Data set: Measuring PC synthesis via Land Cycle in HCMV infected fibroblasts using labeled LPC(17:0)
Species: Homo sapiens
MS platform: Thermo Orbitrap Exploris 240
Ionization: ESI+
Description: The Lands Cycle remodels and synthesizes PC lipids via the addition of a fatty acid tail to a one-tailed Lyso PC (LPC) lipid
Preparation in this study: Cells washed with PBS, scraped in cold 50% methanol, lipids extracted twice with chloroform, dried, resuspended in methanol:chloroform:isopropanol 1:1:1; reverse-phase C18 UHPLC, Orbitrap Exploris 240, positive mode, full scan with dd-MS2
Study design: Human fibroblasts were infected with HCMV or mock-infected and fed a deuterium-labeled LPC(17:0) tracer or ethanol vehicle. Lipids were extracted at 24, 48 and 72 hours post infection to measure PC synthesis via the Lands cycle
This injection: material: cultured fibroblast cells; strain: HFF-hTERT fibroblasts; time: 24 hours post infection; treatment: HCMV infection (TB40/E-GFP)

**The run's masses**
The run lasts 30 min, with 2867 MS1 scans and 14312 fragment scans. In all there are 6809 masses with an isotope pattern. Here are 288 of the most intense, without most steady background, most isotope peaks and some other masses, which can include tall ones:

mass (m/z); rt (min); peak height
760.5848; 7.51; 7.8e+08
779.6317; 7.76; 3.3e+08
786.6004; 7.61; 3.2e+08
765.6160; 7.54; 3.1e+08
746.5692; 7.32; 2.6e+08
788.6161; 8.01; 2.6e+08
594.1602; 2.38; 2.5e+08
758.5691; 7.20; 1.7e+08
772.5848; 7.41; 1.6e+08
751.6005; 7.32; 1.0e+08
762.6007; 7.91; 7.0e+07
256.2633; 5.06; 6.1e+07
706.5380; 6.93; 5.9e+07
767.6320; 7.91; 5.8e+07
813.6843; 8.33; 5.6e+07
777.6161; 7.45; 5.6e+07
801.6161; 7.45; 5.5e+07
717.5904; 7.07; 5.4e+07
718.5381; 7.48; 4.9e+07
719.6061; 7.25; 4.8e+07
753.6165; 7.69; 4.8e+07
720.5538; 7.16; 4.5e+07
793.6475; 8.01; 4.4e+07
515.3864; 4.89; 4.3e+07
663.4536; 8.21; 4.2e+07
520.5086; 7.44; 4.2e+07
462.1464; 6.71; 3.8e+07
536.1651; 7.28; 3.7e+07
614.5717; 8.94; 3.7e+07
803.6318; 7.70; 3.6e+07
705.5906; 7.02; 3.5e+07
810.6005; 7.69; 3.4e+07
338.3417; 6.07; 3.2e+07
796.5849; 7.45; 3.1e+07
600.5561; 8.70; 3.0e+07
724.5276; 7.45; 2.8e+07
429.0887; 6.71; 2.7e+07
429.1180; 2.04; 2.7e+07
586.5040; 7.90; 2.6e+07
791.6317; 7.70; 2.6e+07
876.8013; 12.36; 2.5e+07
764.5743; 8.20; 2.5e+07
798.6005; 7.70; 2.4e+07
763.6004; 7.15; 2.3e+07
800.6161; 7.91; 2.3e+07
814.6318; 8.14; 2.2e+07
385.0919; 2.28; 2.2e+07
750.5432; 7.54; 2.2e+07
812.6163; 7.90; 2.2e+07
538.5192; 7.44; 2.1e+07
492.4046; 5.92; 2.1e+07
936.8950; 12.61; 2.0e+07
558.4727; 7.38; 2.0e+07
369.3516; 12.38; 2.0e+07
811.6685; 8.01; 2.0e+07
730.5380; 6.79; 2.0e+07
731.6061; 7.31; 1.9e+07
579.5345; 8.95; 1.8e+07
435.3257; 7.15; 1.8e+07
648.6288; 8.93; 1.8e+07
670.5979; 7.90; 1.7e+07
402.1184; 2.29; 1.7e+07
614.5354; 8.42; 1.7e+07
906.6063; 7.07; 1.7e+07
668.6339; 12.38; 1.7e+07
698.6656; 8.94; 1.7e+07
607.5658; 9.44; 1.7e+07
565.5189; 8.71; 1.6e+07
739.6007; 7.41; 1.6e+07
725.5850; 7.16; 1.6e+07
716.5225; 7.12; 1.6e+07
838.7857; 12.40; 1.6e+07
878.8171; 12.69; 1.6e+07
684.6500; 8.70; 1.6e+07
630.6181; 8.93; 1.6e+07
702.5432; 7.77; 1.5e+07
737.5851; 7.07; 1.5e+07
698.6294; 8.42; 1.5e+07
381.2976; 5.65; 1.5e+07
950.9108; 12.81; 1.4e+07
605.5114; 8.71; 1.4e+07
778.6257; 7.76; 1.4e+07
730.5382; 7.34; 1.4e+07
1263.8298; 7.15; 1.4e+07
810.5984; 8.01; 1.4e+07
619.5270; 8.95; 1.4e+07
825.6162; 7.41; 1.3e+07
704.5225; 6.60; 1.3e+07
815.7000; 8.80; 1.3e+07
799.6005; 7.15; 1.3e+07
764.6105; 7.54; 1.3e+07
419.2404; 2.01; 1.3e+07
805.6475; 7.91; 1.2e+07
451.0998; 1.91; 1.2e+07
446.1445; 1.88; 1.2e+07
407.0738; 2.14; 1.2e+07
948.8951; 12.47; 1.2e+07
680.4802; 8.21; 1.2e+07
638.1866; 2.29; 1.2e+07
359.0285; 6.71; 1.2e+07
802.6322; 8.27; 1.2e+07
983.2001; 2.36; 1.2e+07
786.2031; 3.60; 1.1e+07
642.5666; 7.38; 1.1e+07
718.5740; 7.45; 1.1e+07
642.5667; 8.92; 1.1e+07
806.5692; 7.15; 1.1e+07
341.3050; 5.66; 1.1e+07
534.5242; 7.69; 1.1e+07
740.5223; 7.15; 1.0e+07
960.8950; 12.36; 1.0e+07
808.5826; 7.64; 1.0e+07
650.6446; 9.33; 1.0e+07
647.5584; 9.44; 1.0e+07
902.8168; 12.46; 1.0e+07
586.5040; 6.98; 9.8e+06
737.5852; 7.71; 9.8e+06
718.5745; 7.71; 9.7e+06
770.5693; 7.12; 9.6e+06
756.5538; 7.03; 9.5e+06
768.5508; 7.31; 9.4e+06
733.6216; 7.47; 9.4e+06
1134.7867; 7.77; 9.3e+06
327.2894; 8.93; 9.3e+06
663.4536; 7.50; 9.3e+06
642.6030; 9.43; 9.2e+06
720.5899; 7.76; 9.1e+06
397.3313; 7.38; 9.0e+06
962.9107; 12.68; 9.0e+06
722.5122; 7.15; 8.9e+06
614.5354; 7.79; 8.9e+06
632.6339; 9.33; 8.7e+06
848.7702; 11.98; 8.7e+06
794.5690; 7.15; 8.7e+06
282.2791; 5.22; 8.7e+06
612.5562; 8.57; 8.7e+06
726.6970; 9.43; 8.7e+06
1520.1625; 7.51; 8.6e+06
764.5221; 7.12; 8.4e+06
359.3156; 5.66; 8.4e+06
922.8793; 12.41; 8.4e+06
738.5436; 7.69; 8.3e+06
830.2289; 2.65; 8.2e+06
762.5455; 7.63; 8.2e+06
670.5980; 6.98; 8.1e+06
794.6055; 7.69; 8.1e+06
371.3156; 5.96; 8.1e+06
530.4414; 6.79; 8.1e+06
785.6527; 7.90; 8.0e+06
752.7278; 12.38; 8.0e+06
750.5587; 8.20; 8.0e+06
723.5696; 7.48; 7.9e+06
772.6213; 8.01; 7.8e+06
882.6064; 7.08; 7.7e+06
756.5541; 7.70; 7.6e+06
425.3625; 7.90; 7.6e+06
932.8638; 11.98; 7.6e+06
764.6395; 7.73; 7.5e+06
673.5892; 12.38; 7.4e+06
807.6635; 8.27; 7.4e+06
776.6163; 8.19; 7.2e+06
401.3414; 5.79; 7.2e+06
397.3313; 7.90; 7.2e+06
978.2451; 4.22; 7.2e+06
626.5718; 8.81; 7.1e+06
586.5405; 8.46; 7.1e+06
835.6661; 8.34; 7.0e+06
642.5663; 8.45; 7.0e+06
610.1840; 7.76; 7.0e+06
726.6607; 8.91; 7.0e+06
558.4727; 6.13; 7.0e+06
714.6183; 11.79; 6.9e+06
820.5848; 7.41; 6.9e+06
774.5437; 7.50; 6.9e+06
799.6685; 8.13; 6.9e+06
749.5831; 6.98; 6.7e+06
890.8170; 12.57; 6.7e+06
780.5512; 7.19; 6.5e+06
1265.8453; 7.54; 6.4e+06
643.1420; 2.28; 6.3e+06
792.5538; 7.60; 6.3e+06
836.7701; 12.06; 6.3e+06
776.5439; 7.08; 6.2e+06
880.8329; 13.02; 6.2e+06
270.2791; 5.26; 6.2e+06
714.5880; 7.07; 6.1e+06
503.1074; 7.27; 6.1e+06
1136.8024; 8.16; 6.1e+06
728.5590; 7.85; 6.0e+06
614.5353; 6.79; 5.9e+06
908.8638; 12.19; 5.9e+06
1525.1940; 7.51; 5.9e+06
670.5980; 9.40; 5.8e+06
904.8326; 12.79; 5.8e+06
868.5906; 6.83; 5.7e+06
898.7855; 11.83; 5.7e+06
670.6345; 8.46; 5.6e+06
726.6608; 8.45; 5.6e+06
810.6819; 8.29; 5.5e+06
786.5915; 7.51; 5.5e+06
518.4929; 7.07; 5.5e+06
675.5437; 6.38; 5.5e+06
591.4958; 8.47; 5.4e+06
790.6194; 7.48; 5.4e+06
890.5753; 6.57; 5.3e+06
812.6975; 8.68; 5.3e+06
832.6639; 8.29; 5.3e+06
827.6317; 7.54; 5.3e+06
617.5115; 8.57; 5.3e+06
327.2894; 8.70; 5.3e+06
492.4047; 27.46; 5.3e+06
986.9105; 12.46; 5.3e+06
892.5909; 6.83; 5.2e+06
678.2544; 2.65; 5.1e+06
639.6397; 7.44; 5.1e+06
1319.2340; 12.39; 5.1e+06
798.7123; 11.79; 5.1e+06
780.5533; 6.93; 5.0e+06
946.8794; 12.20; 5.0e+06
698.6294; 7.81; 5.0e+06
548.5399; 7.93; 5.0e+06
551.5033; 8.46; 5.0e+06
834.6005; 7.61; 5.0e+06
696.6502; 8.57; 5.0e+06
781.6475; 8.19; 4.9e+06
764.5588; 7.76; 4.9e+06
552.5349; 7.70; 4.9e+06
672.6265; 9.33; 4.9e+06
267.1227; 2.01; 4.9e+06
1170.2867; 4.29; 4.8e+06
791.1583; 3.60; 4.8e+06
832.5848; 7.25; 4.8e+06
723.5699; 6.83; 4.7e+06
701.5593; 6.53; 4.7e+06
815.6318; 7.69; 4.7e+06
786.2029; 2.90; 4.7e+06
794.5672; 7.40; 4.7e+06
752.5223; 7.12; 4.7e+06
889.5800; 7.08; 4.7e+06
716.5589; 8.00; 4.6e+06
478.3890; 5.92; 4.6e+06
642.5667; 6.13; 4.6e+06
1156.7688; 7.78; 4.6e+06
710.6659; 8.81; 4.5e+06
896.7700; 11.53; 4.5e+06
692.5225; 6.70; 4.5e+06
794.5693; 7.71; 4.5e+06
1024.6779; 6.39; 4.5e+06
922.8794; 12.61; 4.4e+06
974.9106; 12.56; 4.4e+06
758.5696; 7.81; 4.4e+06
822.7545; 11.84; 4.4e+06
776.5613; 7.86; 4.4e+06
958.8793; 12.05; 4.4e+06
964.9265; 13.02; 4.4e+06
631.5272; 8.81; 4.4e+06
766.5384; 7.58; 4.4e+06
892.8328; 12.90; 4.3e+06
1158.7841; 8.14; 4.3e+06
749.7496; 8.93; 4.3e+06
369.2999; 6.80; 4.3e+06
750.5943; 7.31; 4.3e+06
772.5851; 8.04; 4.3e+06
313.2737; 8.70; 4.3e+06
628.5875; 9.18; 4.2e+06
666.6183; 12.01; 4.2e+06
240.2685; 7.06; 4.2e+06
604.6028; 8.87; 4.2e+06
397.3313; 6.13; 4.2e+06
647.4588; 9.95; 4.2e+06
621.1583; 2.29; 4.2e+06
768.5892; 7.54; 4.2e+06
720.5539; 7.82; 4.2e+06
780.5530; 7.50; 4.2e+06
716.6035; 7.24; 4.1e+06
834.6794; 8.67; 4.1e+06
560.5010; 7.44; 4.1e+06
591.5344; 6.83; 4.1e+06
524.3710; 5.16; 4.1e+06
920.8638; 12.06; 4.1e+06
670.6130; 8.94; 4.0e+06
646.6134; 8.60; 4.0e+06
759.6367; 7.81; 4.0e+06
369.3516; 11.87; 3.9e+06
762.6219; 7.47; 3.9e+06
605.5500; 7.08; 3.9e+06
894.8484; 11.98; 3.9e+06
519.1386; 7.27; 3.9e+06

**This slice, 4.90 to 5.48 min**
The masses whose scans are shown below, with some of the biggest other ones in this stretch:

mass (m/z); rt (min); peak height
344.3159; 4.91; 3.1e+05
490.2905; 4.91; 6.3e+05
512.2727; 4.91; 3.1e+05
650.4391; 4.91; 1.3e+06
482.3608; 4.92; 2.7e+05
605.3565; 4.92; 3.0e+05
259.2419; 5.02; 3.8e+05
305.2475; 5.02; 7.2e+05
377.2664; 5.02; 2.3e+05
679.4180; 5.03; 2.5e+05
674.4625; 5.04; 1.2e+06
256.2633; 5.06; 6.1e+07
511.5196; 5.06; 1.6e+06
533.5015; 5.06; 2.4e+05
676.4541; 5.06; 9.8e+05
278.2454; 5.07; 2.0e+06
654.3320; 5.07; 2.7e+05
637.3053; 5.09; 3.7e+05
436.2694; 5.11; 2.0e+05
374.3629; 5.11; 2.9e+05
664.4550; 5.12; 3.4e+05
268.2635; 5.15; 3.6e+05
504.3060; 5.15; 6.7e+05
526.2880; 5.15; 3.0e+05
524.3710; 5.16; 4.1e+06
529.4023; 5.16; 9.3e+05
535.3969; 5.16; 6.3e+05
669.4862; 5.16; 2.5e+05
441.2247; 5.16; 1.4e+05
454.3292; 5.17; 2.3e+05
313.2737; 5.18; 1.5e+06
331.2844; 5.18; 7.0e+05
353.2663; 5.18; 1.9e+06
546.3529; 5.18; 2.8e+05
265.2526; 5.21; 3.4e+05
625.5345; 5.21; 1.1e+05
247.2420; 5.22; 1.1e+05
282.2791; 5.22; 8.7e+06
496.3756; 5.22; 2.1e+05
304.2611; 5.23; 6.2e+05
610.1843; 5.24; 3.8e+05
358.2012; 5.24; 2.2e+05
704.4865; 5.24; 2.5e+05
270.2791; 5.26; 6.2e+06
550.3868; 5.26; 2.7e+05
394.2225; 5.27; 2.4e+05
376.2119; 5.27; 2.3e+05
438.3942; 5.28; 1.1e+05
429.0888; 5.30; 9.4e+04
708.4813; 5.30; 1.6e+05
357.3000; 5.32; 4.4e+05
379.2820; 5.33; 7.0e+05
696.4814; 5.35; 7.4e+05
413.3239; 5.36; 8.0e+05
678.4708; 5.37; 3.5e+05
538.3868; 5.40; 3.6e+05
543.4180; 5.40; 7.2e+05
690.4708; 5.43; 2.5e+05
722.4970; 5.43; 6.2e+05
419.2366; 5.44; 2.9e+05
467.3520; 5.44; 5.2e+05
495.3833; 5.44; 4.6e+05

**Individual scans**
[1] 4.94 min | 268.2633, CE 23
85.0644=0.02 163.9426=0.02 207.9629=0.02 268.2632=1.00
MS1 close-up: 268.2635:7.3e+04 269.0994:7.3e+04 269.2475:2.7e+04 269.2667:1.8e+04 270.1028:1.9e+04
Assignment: Best ion formula, uncertain: C17H34NO+. This scan alone may not settle the call.

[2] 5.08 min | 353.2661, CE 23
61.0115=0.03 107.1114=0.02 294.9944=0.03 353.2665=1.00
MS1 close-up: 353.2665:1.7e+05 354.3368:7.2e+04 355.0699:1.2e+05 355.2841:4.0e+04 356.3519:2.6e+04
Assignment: Best ion formula, uncertain: C19H38NaO4+. This ion alone may not settle the call.

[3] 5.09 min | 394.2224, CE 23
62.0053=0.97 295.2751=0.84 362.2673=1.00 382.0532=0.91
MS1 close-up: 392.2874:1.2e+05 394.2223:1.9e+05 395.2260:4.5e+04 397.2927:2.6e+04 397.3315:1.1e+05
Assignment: Best ion formula, uncertain: C21H32NO6+. This ion alone may not settle the call. Some main peaks are unassigned, so the spectrum may be mixed.

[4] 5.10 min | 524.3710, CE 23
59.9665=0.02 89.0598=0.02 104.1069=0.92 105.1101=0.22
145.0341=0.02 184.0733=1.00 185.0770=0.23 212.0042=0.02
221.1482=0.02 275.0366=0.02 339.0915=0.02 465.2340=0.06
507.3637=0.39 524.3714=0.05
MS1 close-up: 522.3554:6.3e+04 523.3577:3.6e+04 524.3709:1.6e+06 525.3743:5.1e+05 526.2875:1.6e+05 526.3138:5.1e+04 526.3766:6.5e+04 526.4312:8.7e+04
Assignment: LPC 18:0, C26H54NO7P, [M+H]+; lysophosphatidylcholine by its class-specific fragments.
Assigned peaks: 104.1069 = C5H14NO+; 184.0733 = C5H15NO4P+; 524.3714 = precursor

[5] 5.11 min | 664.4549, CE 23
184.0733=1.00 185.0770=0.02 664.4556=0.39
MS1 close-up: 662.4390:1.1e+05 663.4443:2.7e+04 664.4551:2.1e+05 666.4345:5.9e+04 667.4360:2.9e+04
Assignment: C34H67NO9P+; most likely C34H66NO9P as [M+H]+. No structure assigned. Estimated probability 0.84. Likely class: Glycerophospholipids.
Assigned peaks: 184.0733 = C5H15NO4P+; 664.4556 = precursor

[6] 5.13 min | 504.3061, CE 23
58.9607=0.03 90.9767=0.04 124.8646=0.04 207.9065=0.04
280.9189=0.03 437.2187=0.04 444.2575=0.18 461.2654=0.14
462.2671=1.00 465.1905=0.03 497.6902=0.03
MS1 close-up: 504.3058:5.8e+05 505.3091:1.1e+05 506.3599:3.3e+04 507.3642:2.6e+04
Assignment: Composition C23H48NNaO7P+; not identified further. This scan alone may not settle the call.

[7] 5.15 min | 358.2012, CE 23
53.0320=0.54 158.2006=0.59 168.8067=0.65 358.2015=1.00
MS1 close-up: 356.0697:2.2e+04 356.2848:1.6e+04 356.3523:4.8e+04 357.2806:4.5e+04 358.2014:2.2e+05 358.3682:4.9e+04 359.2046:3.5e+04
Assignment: Composition C21H28NO4+; not identified further. This scan alone may not settle the call.

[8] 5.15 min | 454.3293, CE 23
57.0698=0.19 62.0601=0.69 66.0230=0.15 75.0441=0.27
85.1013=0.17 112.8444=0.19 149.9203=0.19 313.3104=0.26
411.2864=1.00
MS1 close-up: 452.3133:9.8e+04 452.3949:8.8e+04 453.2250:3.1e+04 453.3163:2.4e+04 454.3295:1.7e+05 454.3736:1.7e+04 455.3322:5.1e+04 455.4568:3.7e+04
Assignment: A weak lead: LPE O-17:0, C22H48NO6P, [M+H]+. Estimated probability 0.57.
Assigned peaks: 57.0698 = C4H9+; 62.0601 = C2H8NO+; 75.0441 = C3H7O2+; 85.1013 = C6H13+; 313.3104 = C20H41O2+; 411.2864 = C20H44O6P+ loss of C2H5N

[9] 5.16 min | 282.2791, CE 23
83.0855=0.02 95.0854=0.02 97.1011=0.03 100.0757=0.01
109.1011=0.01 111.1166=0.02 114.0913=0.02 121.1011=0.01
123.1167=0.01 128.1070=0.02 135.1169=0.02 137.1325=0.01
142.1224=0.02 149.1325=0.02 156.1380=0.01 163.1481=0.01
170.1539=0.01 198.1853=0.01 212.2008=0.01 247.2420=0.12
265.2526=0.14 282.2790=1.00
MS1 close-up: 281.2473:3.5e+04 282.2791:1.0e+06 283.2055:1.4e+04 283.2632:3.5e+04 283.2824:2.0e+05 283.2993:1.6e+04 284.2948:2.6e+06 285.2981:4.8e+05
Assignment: A weak lead: FA 18:1 amide, C18H35NO, [M+H]+. Estimated probability 0.59.
Assigned peaks: 83.0855 = C6H11+; 95.0854 = C7H11+; 97.1011 = C7H13+; 100.0757 = C5H10NO+; 109.1011 = C8H13+; 111.1166 = C8H15+; 114.0913 = C6H12NO+; 121.1011 = C9H13+; 123.1167 = C9H15+; 128.1070 = C7H14NO+; 135.1169 = C10H15+; 137.1325 = C10H17+; 142.1224 = C8H16NO+; 149.1325 = C11H17+; 156.1380 = C9H18NO+; 170.1539 = C10H20NO+; 198.1853 = C12H24NO+ loss of C6H12; 212.2008 = C13H26NO+ loss of C5H10; 247.2420 = C18H31+ loss of H2O + NH3; 265.2526 = C18H33O+ loss of NH3; 282.2790 = precursor

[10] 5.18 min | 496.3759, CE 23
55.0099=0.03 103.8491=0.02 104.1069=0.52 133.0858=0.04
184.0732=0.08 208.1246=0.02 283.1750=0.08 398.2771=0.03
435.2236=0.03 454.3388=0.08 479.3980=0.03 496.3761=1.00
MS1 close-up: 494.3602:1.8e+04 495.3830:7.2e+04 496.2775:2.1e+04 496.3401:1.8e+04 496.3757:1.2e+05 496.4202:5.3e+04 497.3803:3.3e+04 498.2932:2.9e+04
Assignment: C25H55NO6P+; most likely C25H54NO6P as [M+H]+. No structure assigned. Estimated probability 0.95. Likely class: Glycerophospholipids.
Assigned peaks: 104.1069 = C5H14NO+; 184.0732 = C5H15NO4P+; 496.3761 = precursor
Chance of each structure for C25H54NO6P [M+H]+: 1-O-Hexadecyl-2-O-methyl-rac-glycero-3-phosphocholine, CCCCCCCCCCCCCCCCOCC(COP(=O)([O-])OCC[N+](C)(C)C)OC, p=0.10; 1-O-hexadecyl-2-C-methyl-3-phosphatidylcholine, CCCCCCCCCCCCCCCCOCC(C)(O)COP(=O)([O-])OCC[N+](C)(C)C, p=0.06; none of these, p=0.84

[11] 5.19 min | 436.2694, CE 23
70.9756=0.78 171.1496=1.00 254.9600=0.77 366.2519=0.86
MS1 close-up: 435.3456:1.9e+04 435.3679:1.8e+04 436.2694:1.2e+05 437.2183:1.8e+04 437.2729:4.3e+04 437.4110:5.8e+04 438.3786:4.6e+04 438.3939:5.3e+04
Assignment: Best ion formula, uncertain: C24H38NO6+. This scan alone may not settle the call. Some main peaks are unassigned, so the spectrum may be mixed.

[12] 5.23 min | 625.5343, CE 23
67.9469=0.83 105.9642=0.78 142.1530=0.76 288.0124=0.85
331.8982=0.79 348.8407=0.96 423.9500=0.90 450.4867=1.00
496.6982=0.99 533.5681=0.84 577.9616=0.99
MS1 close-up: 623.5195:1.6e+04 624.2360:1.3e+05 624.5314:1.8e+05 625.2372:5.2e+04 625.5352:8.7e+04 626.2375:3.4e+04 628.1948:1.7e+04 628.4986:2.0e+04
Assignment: Likely inorganic or metal-containing ion. Estimated probability 0.65.

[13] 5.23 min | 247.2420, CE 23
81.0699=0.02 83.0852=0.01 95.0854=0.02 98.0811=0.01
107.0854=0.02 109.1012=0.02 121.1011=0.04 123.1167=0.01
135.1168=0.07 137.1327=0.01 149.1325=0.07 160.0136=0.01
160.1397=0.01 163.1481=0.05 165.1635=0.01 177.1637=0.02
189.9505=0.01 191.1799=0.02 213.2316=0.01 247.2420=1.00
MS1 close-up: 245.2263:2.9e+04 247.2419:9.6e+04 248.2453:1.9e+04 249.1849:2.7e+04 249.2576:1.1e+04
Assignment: Comes out with scan 9, whose fragments include this mass, so it may be a piece formed before the scan. From this scan alone: Composition C18H31+; not identified further. Estimated probability 1.00.
Assigned peaks: 81.0699 = C6H9+; 83.0852 = C6H11+; 95.0854 = C7H11+; 107.0854 = C8H11+; 109.1012 = C8H13+; 121.1011 = C9H13+; 123.1167 = C9H15+; 135.1168 = C10H15+; 137.1327 = C10H17+; 149.1325 = C11H17+ loss of C7H14; 163.1481 = C12H19+ loss of C6H12; 165.1635 = C12H21+ loss of C6H10; 177.1637 = C13H21+ loss of C5H10; 191.1799 = C14H23+ loss of C4H8; 247.2420 = precursor

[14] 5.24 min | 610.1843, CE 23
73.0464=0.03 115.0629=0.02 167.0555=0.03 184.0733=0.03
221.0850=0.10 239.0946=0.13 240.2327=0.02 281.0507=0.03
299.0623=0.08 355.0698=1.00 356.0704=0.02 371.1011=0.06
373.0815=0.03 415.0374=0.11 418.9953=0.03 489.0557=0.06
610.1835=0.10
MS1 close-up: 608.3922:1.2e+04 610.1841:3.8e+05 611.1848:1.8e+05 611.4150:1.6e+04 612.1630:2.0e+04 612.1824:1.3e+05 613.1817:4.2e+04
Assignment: Likely siloxane background ion. Estimated probability 0.95.

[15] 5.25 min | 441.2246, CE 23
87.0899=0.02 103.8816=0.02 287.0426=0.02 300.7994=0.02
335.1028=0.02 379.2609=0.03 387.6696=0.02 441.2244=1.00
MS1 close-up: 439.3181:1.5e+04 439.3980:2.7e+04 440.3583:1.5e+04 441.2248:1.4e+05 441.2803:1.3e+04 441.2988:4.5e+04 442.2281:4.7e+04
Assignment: Best ion formula, uncertain: C24H34NaO6+. This ion alone may not settle the call.

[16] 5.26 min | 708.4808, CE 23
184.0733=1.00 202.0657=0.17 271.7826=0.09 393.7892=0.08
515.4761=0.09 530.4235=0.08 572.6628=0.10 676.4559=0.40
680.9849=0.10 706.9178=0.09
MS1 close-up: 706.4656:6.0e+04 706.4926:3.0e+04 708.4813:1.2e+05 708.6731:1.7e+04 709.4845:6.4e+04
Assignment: Best ion formula, uncertain: C36H71NO10P+. Estimated probability 0.60.
Assigned peaks: 184.0733 = C5H15NO4P+; 676.4559 = C35H67NO9P+ loss of CH4O

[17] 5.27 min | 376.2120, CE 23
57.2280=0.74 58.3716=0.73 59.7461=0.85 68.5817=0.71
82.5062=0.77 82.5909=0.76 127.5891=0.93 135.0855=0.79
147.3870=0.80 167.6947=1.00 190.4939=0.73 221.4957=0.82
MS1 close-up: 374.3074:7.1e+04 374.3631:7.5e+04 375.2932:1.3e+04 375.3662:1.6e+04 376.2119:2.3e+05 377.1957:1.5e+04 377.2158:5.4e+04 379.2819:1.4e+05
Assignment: Best ion formula, uncertain: C21H30NO5+. This ion alone may not settle the call. Some main peaks are unassigned, so the spectrum may be mixed.

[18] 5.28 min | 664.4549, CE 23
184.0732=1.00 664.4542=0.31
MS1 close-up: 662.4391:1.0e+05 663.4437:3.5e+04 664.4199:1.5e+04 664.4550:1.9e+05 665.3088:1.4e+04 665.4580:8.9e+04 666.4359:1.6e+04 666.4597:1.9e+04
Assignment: C34H67NO9P+; most likely C34H66NO9P as [M+H]+. No structure assigned. Estimated probability 0.84. Likely class: Glycerophospholipids.
Assigned peaks: 184.0732 = C5H15NO4P+; 664.4542 = precursor

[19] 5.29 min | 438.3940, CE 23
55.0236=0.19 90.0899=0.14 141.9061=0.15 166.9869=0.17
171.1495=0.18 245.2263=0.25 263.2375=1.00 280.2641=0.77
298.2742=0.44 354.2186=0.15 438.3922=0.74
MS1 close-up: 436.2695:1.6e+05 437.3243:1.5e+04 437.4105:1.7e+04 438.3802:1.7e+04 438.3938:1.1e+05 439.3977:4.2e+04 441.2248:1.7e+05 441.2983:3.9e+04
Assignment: Tentative formulas, best first: C27H52NO3+ 0.82. Top candidate: [M+H]+ of C27H51NO3. If C27H52NO3+: fragments: 298.2742 C18H36NO2+, 280.2641 C18H34NO+, 263.2375 C18H31O+.

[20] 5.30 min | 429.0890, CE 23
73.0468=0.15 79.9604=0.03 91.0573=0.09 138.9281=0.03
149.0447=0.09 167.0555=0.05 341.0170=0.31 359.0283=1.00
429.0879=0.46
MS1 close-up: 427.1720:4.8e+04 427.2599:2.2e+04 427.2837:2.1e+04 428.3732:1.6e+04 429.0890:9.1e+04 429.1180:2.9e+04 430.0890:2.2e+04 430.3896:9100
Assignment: Likely siloxane background ion. Estimated probability 0.95.

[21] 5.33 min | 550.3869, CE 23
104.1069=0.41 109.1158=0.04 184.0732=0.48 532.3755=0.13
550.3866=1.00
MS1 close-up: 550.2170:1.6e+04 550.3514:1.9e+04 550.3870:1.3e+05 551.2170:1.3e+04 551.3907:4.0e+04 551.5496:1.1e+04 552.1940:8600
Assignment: [M+H]+ of LPC 20:1, C28H56NO7P. Estimated probability 0.93.
Assigned peaks: 104.1069 = C5H14NO+; 184.0732 = C5H15NO4P+; 532.3755 = C28H55NO6P+ loss of H2O; 550.3866 = precursor

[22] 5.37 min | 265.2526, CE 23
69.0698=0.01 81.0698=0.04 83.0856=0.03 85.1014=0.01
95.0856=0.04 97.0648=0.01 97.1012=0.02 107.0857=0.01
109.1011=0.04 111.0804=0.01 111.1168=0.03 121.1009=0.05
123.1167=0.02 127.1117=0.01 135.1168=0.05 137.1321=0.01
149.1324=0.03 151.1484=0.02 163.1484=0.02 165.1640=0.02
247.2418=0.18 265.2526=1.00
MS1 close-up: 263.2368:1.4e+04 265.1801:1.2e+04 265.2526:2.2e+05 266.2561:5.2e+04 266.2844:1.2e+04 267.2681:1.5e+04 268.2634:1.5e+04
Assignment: This mass peaks at the same time as that of scan 9, and together they fit one molecule, C18H35NO, as [M+H]+ there and [M+H-NH3]+ here. That would make the ion C18H33O+.
Assigned peaks: 69.0698 = C5H9+; 81.0698 = C6H9+; 83.0856 = C6H11+; 85.1014 = C6H13+; 95.0856 = C7H11+; 97.0648 = C6H9O+; 97.1012 = C7H13+; 107.0857 = C8H11+; 109.1011 = C8H13+; 111.0804 = C7H11O+; 111.1168 = C8H15+; 121.1009 = C9H13+; 123.1167 = C9H15+; 127.1117 = C8H15O+; 135.1168 = C10H15+; 137.1321 = C10H17+; 149.1324 = C11H17+; 151.1484 = C11H19+; 163.1484 = C12H19+; 165.1640 = C12H21+; 247.2418 = C18H31+ loss of H2O; 265.2526 = precursor

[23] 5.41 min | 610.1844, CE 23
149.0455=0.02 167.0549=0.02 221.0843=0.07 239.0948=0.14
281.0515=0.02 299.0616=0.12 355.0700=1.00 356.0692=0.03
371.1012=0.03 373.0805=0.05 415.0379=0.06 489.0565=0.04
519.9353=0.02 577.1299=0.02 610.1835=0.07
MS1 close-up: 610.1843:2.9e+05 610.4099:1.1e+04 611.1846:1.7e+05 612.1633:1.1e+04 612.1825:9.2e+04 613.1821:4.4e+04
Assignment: Likely siloxane background ion. Estimated probability 0.95.

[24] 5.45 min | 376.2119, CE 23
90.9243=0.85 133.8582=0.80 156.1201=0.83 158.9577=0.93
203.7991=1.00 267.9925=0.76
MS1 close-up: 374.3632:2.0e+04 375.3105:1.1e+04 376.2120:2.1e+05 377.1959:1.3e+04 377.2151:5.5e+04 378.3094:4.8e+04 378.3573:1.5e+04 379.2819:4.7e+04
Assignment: Best ion formula, uncertain: C21H30NO5+. This ion alone may not settle the call. Some main peaks are unassigned, so the spectrum may be mixed.

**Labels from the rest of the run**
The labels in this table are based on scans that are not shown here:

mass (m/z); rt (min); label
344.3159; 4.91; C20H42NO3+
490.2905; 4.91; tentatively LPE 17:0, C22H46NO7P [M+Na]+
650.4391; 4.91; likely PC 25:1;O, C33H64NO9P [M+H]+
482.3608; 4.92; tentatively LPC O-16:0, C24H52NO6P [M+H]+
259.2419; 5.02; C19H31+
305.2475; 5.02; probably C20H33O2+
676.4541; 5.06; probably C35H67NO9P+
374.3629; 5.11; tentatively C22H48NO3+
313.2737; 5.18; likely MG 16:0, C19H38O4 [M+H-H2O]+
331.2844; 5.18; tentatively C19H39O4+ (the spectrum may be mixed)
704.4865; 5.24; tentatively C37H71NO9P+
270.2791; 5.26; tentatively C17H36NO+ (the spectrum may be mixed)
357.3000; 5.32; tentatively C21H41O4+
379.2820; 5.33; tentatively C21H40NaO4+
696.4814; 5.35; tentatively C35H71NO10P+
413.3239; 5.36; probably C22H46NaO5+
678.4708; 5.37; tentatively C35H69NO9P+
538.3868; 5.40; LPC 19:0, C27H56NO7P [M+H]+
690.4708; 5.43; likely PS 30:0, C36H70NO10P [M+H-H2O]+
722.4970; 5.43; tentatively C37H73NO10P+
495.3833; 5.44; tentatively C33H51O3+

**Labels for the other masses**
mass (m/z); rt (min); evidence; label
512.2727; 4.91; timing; probably [M+2Na-H]+ of the molecule that gives 490.2905 (tentatively LPE 17:0)
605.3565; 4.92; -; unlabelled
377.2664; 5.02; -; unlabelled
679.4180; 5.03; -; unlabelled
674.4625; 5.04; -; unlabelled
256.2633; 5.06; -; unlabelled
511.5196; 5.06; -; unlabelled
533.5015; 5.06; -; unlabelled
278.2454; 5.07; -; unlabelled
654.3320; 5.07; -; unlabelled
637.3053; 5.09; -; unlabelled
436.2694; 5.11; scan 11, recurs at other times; tentatively C24H38NO6+ (the spectrum may be mixed) (perhaps background, or a peak's tail)
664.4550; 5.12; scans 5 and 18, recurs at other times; probably C34H66NO9P [M+H]+ (perhaps background, or a peak's tail)
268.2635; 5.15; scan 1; tentatively C17H34NO+
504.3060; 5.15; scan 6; probably C23H48NNaO7P+
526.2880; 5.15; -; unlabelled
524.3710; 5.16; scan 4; LPC 18:0, C26H54NO7P [M+H]+
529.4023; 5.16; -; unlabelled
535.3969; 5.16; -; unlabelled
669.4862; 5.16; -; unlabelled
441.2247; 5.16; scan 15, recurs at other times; tentatively C24H34NaO6+ (perhaps background, or a peak's tail)
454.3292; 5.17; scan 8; tentatively LPE O-17:0, C22H48NO6P [M+H]+
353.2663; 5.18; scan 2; tentatively C19H38NaO4+
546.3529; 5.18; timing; probably [M+Na]+ of the molecule that gives 524.3710 (LPC 18:0)
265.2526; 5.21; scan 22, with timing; probably [M+H-NH3]+ of the molecule that gives 282.2791 (tentatively FA 18:1 amide), usually a lab contaminant
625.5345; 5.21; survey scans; probably an isotope peak of 624.5312
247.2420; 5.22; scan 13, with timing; C18H31+, probably an in-source fragment of the molecule that gives 282.2791 (tentatively FA 18:1 amide), usually a lab contaminant
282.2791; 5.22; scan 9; tentatively FA 18:1 amide, C18H35NO [M+H]+, usually a lab contaminant
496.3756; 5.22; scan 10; probably C25H54NO6P [M+H]+
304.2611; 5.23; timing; probably [M+Na]+ of the molecule that gives 282.2791 (tentatively FA 18:1 amide), usually a lab contaminant
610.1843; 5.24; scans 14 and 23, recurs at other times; probably a siloxane background ion (perhaps background, or a peak's tail)
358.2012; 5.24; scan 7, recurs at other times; probably C21H28NO4+ (perhaps background, or a peak's tail)
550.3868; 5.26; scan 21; LPC 20:1, C28H56NO7P [M+H]+
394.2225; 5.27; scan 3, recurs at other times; tentatively C21H32NO6+ (the spectrum may be mixed) (perhaps background, or a peak's tail)
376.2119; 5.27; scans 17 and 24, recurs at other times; tentatively C21H30NO5+ (the spectrum may be mixed) (perhaps background, or a peak's tail)
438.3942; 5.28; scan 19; unlabelled
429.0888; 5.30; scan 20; probably a siloxane background ion
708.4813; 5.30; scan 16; tentatively C36H71NO10P+
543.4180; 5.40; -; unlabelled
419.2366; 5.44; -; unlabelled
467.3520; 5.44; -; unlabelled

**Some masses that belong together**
- At 4.91 min, 2 masses probably come from one molecule, tentatively LPE 17:0 (C22H46NO7P): 490.2905 [M+Na]+ and 512.2727 [M+2Na-H]+.
- At 5.16 min, 2 masses probably come from one molecule, LPC 18:0 (C26H54NO7P): 524.3710 [M+H]+ and 546.3529 [M+Na]+.
- At 5.22 min, 4 masses probably come from one molecule, tentatively FA 18:1 amide (C18H35NO), usually a lab contaminant: 282.2791 [M+H]+, 304.2611 [M+Na]+, 265.2526 [M+H-NH3]+ and 247.2420 fragment.